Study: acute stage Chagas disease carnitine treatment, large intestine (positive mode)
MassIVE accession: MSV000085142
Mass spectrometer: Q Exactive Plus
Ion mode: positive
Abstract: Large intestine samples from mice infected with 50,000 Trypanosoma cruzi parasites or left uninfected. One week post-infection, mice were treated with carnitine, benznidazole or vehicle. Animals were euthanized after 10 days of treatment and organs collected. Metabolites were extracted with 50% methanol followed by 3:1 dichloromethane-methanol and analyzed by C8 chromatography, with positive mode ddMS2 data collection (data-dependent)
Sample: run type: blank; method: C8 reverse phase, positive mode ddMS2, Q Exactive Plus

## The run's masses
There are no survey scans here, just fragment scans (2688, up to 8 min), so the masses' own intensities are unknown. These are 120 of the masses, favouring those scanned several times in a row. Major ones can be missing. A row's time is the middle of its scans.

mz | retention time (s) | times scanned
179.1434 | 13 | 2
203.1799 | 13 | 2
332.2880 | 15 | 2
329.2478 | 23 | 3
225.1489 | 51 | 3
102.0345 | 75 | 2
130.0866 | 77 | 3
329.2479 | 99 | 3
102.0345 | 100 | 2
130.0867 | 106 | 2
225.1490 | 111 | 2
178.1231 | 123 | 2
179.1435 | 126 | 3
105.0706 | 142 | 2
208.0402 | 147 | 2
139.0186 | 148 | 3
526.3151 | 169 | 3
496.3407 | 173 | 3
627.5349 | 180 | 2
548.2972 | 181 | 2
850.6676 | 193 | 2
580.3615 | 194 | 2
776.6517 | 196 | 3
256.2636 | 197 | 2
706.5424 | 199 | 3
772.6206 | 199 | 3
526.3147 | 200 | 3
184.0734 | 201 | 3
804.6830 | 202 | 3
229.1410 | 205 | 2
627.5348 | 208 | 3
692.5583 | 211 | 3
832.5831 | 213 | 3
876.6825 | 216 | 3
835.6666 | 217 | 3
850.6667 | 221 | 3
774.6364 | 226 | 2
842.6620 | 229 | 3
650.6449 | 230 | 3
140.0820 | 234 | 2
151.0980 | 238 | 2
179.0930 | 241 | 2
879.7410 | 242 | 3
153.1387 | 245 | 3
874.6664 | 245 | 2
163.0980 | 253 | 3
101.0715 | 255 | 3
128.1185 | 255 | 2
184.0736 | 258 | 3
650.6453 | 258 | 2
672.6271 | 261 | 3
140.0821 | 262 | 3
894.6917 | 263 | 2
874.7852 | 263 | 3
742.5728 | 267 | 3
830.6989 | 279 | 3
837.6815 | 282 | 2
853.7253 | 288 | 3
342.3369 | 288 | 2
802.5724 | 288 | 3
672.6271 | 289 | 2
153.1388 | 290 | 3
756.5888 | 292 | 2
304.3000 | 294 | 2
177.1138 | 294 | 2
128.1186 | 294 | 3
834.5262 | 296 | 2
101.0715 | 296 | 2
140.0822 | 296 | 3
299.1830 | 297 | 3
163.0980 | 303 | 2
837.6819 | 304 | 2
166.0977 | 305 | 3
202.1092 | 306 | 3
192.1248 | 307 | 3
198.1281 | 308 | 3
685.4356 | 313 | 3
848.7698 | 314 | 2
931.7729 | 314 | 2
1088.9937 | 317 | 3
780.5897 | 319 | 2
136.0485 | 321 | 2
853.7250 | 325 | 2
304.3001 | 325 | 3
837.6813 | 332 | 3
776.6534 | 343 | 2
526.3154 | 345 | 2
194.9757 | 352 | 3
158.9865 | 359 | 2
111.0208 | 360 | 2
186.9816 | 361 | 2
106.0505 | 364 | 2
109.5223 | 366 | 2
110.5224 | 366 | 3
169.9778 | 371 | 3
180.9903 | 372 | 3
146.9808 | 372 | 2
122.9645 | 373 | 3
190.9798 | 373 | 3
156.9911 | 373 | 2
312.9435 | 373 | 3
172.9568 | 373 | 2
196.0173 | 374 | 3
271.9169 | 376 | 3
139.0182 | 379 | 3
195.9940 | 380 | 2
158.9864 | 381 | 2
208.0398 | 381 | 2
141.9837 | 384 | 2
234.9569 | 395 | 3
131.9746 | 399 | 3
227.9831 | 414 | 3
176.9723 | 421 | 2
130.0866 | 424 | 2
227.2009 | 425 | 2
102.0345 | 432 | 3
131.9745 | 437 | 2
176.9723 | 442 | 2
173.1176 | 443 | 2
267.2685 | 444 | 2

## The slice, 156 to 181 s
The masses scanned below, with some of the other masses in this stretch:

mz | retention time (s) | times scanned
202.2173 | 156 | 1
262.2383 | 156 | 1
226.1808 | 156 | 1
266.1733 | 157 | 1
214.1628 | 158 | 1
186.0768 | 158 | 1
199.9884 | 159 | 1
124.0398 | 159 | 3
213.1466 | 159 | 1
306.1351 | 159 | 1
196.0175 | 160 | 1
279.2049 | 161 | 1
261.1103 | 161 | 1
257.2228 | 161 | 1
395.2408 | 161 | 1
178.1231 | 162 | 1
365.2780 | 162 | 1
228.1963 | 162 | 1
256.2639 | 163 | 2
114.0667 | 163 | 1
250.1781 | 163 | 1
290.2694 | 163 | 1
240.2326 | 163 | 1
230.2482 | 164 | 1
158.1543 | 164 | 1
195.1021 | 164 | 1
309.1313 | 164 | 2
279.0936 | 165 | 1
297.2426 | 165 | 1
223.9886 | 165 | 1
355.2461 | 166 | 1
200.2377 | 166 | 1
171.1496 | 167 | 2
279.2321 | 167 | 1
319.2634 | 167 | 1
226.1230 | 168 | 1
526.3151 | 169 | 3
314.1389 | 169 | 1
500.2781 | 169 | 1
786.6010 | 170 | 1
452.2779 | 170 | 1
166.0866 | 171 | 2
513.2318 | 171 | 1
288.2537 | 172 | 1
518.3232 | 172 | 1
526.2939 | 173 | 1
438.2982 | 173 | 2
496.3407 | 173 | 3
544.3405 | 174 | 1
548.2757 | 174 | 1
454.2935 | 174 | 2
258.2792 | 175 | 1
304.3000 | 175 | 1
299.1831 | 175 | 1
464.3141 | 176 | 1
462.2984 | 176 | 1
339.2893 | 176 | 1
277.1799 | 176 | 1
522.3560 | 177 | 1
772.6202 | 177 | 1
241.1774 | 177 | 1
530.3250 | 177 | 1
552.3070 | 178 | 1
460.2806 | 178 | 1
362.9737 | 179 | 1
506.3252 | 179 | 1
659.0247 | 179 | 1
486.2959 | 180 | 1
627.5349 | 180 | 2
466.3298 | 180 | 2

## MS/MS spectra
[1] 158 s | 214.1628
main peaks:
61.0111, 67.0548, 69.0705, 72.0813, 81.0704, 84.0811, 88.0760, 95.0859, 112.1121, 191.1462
Tentative composition C12H24NS+.
Assigned peaks: 61.0111 = C2H5S+; 67.0548 = C5H7+; 69.0705 = C5H9+; 72.0813 = C4H10N+; 81.0704 = C6H9+; 84.0811 = C5H10N+; 95.0859 = C7H11+; 112.1121 = C7H14N+

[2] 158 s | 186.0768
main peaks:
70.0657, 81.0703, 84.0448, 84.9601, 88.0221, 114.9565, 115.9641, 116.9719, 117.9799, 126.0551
C8H12NO4+; most likely C8H11NO4 as [M+H]+. No structure assigned.
Assigned peaks: 70.0657 = C4H8N+; 81.0703 = C6H9+; 84.0448 = C4H6NO+; 126.0551 = C6H8NO2+

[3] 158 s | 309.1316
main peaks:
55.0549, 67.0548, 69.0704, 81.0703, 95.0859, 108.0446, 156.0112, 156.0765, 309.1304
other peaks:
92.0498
Low-mass fragments fit 108.0446 C6H6NO+, 95.0859 C7H11+, 92.0498 C6H6N+, 81.0703 C6H9+, 69.0704 C5H9+, 67.0548 C5H7+. No formula scored well. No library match.

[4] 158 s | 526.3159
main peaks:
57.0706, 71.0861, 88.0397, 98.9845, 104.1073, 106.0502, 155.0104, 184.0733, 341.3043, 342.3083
Composition C24H49NO9P+; not identified further. Likely class: Glycerophospholipids.
Assigned peaks: 57.0706 = C4H9+; 71.0861 = C5H11+; 88.0397 = C3H6NO2+; 98.9845 = H4O4P+; 104.1073 = C5H14NO+; 106.0502 = C3H8NO3+; 155.0104 = C3H8O5P+; 184.0733 = C5H15NO4P+

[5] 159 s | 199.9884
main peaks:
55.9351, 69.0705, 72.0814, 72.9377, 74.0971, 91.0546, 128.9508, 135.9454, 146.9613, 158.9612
Reads as inorganic or metal-containing ion.

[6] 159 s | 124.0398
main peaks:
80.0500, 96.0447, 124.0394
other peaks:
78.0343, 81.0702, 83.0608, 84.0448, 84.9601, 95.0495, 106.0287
[M+H]+ of C6H5NO2; a weak lead is nicotinic acid, O=C(O)c1cccnc1 or something close to it. Likely class: Pyridines and derivatives.
Ranked candidates for C6H5NO2 [M+H]+: nicotinic acid, O=C(O)c1cccnc1 0.45; none of these 0.55
Assigned peaks: 78.0343 = C5H4N+; 80.0500 = C5H6N+; 96.0447 = C5H6NO+; 106.0287 = C6H4NO+; 124.0394 = precursor

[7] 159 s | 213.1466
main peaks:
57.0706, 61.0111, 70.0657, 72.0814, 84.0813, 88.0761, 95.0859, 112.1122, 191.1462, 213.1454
No formula scored well. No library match.

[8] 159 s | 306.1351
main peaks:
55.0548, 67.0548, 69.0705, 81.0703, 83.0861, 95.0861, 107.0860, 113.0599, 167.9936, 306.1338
Tentative composition C16H20NO5+. Another ion of the same compound would help confirm this.
Assigned peaks: 55.0548 = C4H7+; 67.0548 = C5H7+; 69.0705 = C5H9+; 81.0703 = C6H9+; 83.0861 = C6H11+; 95.0861 = C7H11+; 107.0860 = C8H11+; 113.0599 = C6H9O2+; 306.1338 = precursor

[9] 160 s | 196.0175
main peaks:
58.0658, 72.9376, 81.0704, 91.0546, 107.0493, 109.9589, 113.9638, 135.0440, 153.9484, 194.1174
Reads as inorganic or metal-containing ion. A better scan would help confirm this.

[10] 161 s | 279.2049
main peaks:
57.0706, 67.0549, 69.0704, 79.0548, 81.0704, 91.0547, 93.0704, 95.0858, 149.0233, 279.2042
Low-mass fragments fit 95.0858 C7H11+, 81.0704 C6H9+, 79.0548 C6H7+, 69.0704 C5H9+, 67.0549 C5H7+, 57.0706 C4H9+. No formula scored well. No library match.

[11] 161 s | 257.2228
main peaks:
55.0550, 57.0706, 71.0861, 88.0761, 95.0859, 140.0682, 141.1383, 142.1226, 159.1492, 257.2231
Tentative composition C14H29N2O2+. Another ion of the same compound would help confirm this.
Assigned peaks: 55.0550 = C4H7+; 57.0706 = C4H9+; 71.0861 = C5H11+; 88.0761 = C4H10NO+; 95.0859 = C7H11+; 141.1383 = C8H17N2+; 142.1226 = C8H16NO+; 159.1492 = C8H19N2O+; 257.2231 = precursor

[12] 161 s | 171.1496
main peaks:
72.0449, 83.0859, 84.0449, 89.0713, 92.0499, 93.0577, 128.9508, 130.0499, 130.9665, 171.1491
C9H19N2O+; most likely C9H18N2O as [M+H]+. No structure assigned.
Ranked candidates for C9H18N2O [M+H]+: 3-Cyclohexyl-1,1-dimethylurea, CN(C)C(=O)NC1CCCCC1 0.30; none of these 0.70
Assigned peaks: 72.0449 = C3H6NO+; 83.0859 = C6H11+; 84.0449 = C4H6NO+; 89.0713 = C3H9N2O+; 92.0499 = C6H6N+; 93.0577 = C6H7N+•; 171.1491 = precursor

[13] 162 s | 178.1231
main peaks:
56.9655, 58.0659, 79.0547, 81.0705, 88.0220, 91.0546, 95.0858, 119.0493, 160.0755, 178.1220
Tentative composition C11H16NO+.
Assigned peaks: 58.0659 = C3H8N+; 79.0547 = C6H7+; 81.0705 = C6H9+; 91.0546 = C7H7+; 95.0858 = C7H11+; 119.0493 = C8H7O+; 178.1220 = precursor

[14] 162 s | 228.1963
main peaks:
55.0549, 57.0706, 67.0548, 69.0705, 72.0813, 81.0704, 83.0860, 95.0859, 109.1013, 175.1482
Composition C13H26NO2+; not identified further.
Assigned peaks: 55.0549 = C4H7+; 57.0706 = C4H9+; 67.0548 = C5H7+; 69.0705 = C5H9+; 81.0704 = C6H9+; 83.0860 = C6H11+; 95.0859 = C7H11+; 109.1013 = C8H13+; 175.1482 = C13H19+

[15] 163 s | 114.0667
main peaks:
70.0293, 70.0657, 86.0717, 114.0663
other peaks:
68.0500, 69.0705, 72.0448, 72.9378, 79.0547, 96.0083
C4H8N3O+; most likely C4H7N3O as [M+H]+. No structure assigned.

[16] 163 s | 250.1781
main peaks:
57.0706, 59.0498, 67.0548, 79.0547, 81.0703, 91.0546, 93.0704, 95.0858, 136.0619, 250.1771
Composition C13H25NNaO2+; not identified further. Another ion of the same compound would help confirm this.
Assigned peaks: 57.0706 = C4H9+; 59.0498 = C3H7O+; 67.0548 = C5H7+; 79.0547 = C6H7+; 81.0703 = C6H9+; 91.0546 = C7H7+; 93.0704 = C7H9+; 95.0858 = C7H11+; 250.1771 = precursor

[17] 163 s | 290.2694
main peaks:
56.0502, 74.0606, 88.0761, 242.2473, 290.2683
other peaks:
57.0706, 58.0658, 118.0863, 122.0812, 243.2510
C16H36NO3+; most likely C16H35NO3 as [M+H]+. No structure assigned. Likely class: Organonitrogen compounds.
Ranked candidates for C16H35NO3 [M+H]+: N,N-bis(2-hydroxyethyl)dodecan-1-amine oxide, CCCCCCCCCCCC[N+]([O-])(CCO)CCO 0.49; none of these 0.51
Assigned peaks: 56.0502 = C3H6N+; 57.0706 = C4H9+; 58.0658 = C3H8N+; 74.0606 = C3H8NO+; 88.0761 = C4H10NO+; 118.0863 = C5H12NO2+; 122.0812 = C4H12NO3+; 290.2683 = precursor

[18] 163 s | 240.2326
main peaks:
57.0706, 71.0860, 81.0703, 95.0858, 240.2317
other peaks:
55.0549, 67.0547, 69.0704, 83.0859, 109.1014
C15H30NO+; most likely C15H29NO as [M+H]+. No structure assigned.
Assigned peaks: 55.0549 = C4H7+; 57.0706 = C4H9+; 67.0547 = C5H7+; 69.0704 = C5H9+; 71.0860 = C5H11+; 81.0703 = C6H9+; 83.0859 = C6H11+; 95.0858 = C7H11+; 109.1014 = C8H13+; 240.2317 = precursor

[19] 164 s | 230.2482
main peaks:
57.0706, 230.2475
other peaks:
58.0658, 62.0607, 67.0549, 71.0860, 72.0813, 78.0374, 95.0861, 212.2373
C14H32NO+; most likely C14H31NO as [M+H]+. No structure assigned.
Assigned peaks: 57.0706 = C4H9+; 58.0658 = C3H8N+; 62.0607 = C2H8NO+; 67.0549 = C5H7+; 71.0860 = C5H11+; 72.0813 = C4H10N+; 95.0861 = C7H11+; 212.2373 = C14H30N+; 230.2475 = precursor

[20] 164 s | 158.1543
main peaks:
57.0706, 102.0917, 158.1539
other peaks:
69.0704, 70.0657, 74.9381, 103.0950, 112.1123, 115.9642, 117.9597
C9H20NO+; most likely C9H19NO as [M+H]+. No structure assigned.
Assigned peaks: 57.0706 = C4H9+; 102.0917 = C5H12NO+; 158.1539 = precursor

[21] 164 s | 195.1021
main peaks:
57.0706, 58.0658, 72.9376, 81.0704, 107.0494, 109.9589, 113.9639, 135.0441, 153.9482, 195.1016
Low-mass fragments fit 107.0494 C7H7O+, 81.0704 C6H9+. No formula scored well. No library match.

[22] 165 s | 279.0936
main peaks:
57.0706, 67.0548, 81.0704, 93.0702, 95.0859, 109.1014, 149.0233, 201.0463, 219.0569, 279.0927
Losses from the precursor: C6H6 to 201.0463. Low-mass fragments fit 95.0859 C7H11+, 93.0702 C7H9+, 67.0548 C5H7+. Formula candidates: C8H15N4O7+ 0.13. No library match.

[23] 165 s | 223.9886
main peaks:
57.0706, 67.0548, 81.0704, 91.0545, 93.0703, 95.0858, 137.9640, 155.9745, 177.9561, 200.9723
Reads as inorganic or metal-containing ion. A better scan would help confirm this.

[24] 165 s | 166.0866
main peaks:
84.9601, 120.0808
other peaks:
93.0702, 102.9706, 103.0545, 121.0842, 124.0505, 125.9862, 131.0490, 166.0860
Tentatively Phenylalanine, NC(Cc1ccccc1)C(=O)O (C9H11NO2, [M+H]+).
Ranked candidates for C9H11NO2 [M+H]+: Phenylalanine, NC(Cc1ccccc1)C(=O)O 0.56; none of these 0.44
Assigned peaks: 103.0545 = C8H7+; 120.0808 = C8H10N+; 166.0860 = precursor

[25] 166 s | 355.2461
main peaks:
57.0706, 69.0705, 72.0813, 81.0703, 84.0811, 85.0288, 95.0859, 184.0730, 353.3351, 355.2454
Low-mass fragments fit 95.0859 C7H11+, 85.0288 C4H5O2+, 84.0811 C5H10N+, 81.0703 C6H9+, 72.0813 C4H10N+, 69.0705 C5H9+. No formula scored well. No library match.

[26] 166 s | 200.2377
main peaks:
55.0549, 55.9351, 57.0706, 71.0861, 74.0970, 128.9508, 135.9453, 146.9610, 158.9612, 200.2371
Tentative composition C13H30N+.

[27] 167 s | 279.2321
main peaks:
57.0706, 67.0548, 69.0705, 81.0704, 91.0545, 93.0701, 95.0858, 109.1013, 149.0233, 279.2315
Low-mass fragments fit 109.1013 C8H13+, 95.0858 C7H11+, 93.0701 C7H9+, 91.0545 C7H7+, 81.0704 C6H9+, 69.0705 C5H9+, 67.0548 C5H7+. No formula scored well. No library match.

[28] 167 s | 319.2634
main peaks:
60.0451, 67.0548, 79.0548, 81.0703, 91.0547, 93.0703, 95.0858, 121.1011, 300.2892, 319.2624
Composition C21H35O2+; not identified further.
Assigned peaks: 67.0548 = C5H7+; 79.0548 = C6H7+; 81.0703 = C6H9+; 91.0547 = C7H7+; 93.0703 = C7H9+; 95.0858 = C7H11+; 121.1011 = C9H13+; 319.2624 = precursor

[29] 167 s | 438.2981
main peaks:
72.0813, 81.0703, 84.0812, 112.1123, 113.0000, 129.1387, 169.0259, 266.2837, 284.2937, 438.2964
Likely the lipid LPE O-16:1 (C21H44NO6P, [M+H]+).
Assigned peaks: 72.0813 = C4H10N+; 81.0703 = C6H9+; 84.0812 = C5H10N+; 112.1123 = C7H14N+; 113.0000 = CH6O4P+; 169.0259 = C4H10O5P+; 438.2964 = precursor

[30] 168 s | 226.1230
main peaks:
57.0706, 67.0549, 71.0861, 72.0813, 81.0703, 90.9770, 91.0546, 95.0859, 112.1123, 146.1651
C15H16NO+; most likely C15H15NO as [M+H]+. No structure assigned.
Assigned peaks: 57.0706 = C4H9+; 67.0549 = C5H7+; 71.0861 = C5H11+; 72.0813 = C4H10N+; 81.0703 = C6H9+; 91.0546 = C7H7+; 95.0859 = C7H11+

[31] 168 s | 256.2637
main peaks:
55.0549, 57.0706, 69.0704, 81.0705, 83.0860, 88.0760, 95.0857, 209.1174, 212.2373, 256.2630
Composition C16H34NO+; not identified further.
Assigned peaks: 55.0549 = C4H7+; 57.0706 = C4H9+; 69.0704 = C5H9+; 81.0705 = C6H9+; 83.0860 = C6H11+; 88.0760 = C4H10NO+; 95.0857 = C7H11+; 212.2373 = C14H30N+; 256.2630 = precursor

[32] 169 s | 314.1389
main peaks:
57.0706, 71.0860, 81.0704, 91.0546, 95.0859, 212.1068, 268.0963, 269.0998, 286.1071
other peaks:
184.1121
Composition C18H20NO4+; not identified further. A better scan would help confirm this.

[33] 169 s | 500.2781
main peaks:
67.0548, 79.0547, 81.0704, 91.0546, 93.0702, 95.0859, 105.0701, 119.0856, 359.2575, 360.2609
Fragments are those of a lysophosphatidylethanolamine. Mass fits LPE 20:5, C25H42NO7P, as [M+H]+.
Assigned peaks: 67.0548 = C5H7+; 79.0547 = C6H7+; 81.0704 = C6H9+; 91.0546 = C7H7+; 93.0702 = C7H9+; 95.0859 = C7H11+; 105.0701 = C8H9+; 119.0856 = C9H11+

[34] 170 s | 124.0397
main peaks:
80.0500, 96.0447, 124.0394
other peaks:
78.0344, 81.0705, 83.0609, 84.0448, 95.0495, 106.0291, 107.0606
Tentatively nicotinic acid, O=C(O)c1cccnc1 (C6H5NO2, [M+H]+). Likely class: Pyridines and derivatives.
Ranked candidates for C6H5NO2 [M+H]+: nicotinic acid, O=C(O)c1cccnc1 0.66; none of these 0.34
Assigned peaks: 78.0344 = C5H4N+; 80.0500 = C5H6N+; 96.0447 = C5H6NO+; 106.0291 = C6H4NO+; 124.0394 = precursor

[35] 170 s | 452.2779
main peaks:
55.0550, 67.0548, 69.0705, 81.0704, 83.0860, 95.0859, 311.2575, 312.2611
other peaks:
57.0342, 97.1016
Fragments are those of a lysophosphatidylethanolamine. Mass fits LPE 16:1, C21H42NO7P, as [M+H]+.
Assigned peaks: 55.0550 = C4H7+; 57.0342 = C3H5O+; 67.0548 = C5H7+; 69.0705 = C5H9+; 81.0704 = C6H9+; 83.0860 = C6H11+; 95.0859 = C7H11+; 97.1016 = C7H13+

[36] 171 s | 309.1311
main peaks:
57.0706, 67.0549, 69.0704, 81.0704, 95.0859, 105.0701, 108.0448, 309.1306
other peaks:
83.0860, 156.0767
Low-mass fragments fit 156.0767 C6H10N3O2+, 108.0448 C6H6NO+, 105.0701 C8H9+, 95.0859 C7H11+, 83.0860 C6H11+, 81.0704 C6H9+, 69.0704 C5H9+, 67.0549 C5H7+, 57.0706 C4H9+. Formula candidates: C12H17N6O4+ 0.42. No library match.

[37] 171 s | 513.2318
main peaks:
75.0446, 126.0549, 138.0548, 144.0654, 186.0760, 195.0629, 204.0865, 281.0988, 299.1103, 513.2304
Low-mass fragments fit 144.0654 C6H10NO3+, 138.0548 C7H8NO2+, 126.0549 C6H8NO2+, 75.0446 C3H7O2+. No formula scored well. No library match.

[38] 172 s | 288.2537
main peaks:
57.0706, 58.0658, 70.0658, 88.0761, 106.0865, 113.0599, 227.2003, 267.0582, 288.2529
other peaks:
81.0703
C16H33NO3, [M+H]+: Lauryl diethanolamide or an isomer (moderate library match). CCCCCCCCCCCC(=O)N(CCO)CCO Branching and double-bond position are not determined by this spectrum. Compound class: Fatty Acyls.
Assigned peaks: 57.0706 = C4H9+; 70.0658 = C4H8N+; 81.0703 = C6H9+; 88.0761 = C4H10NO+; 106.0865 = C4H12NO2+; 227.2003 = C14H27O2+; 288.2529 = precursor

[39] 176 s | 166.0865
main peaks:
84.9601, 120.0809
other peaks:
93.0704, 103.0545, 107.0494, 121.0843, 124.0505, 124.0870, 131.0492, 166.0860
[M+H]+ of C9H11NO2. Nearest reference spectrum Phenylalanine, NC(Cc1ccccc1)C(=O)O; the fit is partial, so an isomer is as likely. (Organic acids and derivatives > Carboxylic acids and derivatives).
Assigned peaks: 93.0704 = C7H9+; 103.0545 = C8H7+; 107.0494 = C7H7O+; 120.0809 = C8H10N+; 131.0492 = C9H7O+; 166.0860 = precursor

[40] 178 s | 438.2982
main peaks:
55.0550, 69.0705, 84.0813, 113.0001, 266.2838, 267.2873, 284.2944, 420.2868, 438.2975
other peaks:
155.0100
Composition C21H45NO6P+; not identified further.

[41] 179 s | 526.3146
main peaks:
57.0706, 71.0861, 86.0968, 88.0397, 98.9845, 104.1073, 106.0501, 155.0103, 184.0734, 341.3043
Composition C24H49NO9P+; not identified further. Likely class: Glycerophospholipids.
Assigned peaks: 57.0706 = C4H9+; 71.0861 = C5H11+; 86.0968 = C5H12N+; 88.0397 = C3H6NO2+; 98.9845 = H4O4P+; 104.1073 = C5H14NO+; 106.0501 = C3H8NO3+; 155.0103 = C3H8O5P+; 184.0734 = C5H15NO4P+

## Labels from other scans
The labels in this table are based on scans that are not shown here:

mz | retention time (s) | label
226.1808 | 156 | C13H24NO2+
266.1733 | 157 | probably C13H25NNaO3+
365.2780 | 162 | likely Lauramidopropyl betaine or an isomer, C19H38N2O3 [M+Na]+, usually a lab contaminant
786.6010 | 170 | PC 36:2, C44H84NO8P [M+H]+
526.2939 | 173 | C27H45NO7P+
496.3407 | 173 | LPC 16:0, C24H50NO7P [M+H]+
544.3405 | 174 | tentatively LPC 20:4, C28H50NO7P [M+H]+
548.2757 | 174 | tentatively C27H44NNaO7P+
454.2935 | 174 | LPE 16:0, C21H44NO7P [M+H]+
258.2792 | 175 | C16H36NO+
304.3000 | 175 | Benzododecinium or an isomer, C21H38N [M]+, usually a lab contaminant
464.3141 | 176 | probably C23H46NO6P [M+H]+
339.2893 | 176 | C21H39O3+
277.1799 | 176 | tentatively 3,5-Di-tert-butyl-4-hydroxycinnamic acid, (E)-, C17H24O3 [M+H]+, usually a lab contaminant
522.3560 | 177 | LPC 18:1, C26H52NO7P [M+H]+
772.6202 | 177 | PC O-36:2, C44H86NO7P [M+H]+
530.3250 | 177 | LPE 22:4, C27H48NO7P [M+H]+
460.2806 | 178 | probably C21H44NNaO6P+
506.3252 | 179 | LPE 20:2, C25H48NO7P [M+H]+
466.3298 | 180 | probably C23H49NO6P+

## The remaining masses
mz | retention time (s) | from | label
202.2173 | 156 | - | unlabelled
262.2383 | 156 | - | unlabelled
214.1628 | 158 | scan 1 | tentatively C12H24NS+
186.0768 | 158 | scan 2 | probably C8H11NO4 [M+H]+
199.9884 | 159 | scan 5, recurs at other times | probably an inorganic or metal-containing ion (perhaps background, or a peak's tail)
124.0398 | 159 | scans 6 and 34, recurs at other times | tentatively nicotinic acid or an isomer, C6H5NO2 [M+H]+ (perhaps background, or a peak's tail)
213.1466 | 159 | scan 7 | unlabelled
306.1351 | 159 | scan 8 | tentatively C16H20NO5+
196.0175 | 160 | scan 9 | probably an inorganic or metal-containing ion
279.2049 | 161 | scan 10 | unlabelled
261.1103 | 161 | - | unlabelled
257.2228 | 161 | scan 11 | tentatively C14H29N2O2+
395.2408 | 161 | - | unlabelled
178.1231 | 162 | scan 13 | tentatively C11H16NO+
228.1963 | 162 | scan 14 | C13H26NO2+
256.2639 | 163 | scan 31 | C16H34NO+
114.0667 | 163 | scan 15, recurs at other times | probably C4H7N3O [M+H]+ (perhaps background, or a peak's tail)
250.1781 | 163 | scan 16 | probably C13H25NNaO2+
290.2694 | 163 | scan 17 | probably C16H35NO3 [M+H]+
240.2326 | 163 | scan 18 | probably C15H29NO [M+H]+
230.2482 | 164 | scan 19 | probably C14H31NO [M+H]+
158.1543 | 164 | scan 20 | probably C9H19NO [M+H]+
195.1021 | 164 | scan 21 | unlabelled
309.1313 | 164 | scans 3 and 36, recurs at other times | unlabelled (perhaps background, or a peak's tail)
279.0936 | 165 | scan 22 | unlabelled
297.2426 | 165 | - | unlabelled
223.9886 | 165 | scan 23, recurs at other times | probably an inorganic or metal-containing ion (perhaps background, or a peak's tail)
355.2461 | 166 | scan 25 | unlabelled
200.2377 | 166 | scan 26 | tentatively C13H30N+
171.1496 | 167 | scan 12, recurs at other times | probably C9H18N2O [M+H]+ (perhaps background, or a peak's tail)
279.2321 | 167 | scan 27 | unlabelled
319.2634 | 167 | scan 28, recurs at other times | C21H35O2+ (perhaps background, or a peak's tail)
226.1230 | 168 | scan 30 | probably C15H15NO [M+H]+
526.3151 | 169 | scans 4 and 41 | C24H49NO9P+
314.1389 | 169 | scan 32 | probably C18H20NO4+
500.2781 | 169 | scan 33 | LPE 20:5, C25H42NO7P [M+H]+
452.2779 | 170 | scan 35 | LPE 16:1, C21H42NO7P [M+H]+
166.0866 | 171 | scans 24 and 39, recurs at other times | tentatively Phenylalanine, C9H11NO2 [M+H]+ (perhaps background, or a peak's tail)
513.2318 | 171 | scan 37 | unlabelled
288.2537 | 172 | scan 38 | tentatively Lauryl diethanolamide or an isomer, C16H33NO3 [M+H]+, usually a lab contaminant
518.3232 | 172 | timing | probably [M+Na]+ of the molecule that gives 496.3407 (LPC 16:0)
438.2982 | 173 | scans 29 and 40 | likely LPE O-16:1, C21H44NO6P [M+H]+
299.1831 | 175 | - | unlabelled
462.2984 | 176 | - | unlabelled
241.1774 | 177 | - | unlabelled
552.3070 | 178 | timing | probably [M+Na]+ of the molecule that gives 530.3250 (LPE 22:4)
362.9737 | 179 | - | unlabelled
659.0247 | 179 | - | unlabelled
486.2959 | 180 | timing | probably [M+Na]+ of the molecule that gives 464.3141 (C23H46NO6P)
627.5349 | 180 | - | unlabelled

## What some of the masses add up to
- At 173 s, 2 masses probably come from one molecule, LPC 16:0 (C24H50NO7P): 496.3407 [M+H]+ and 518.3232 [M+Na]+.
- At 176 s, 2 masses probably come from one molecule, C23H46NO6P: 464.3141 [M+H]+ and 486.2959 [M+Na]+.
- At 177 s, 2 masses probably come from one molecule, LPE 22:4 (C27H48NO7P): 530.3250 [M+H]+ and 552.3070 [M+Na]+.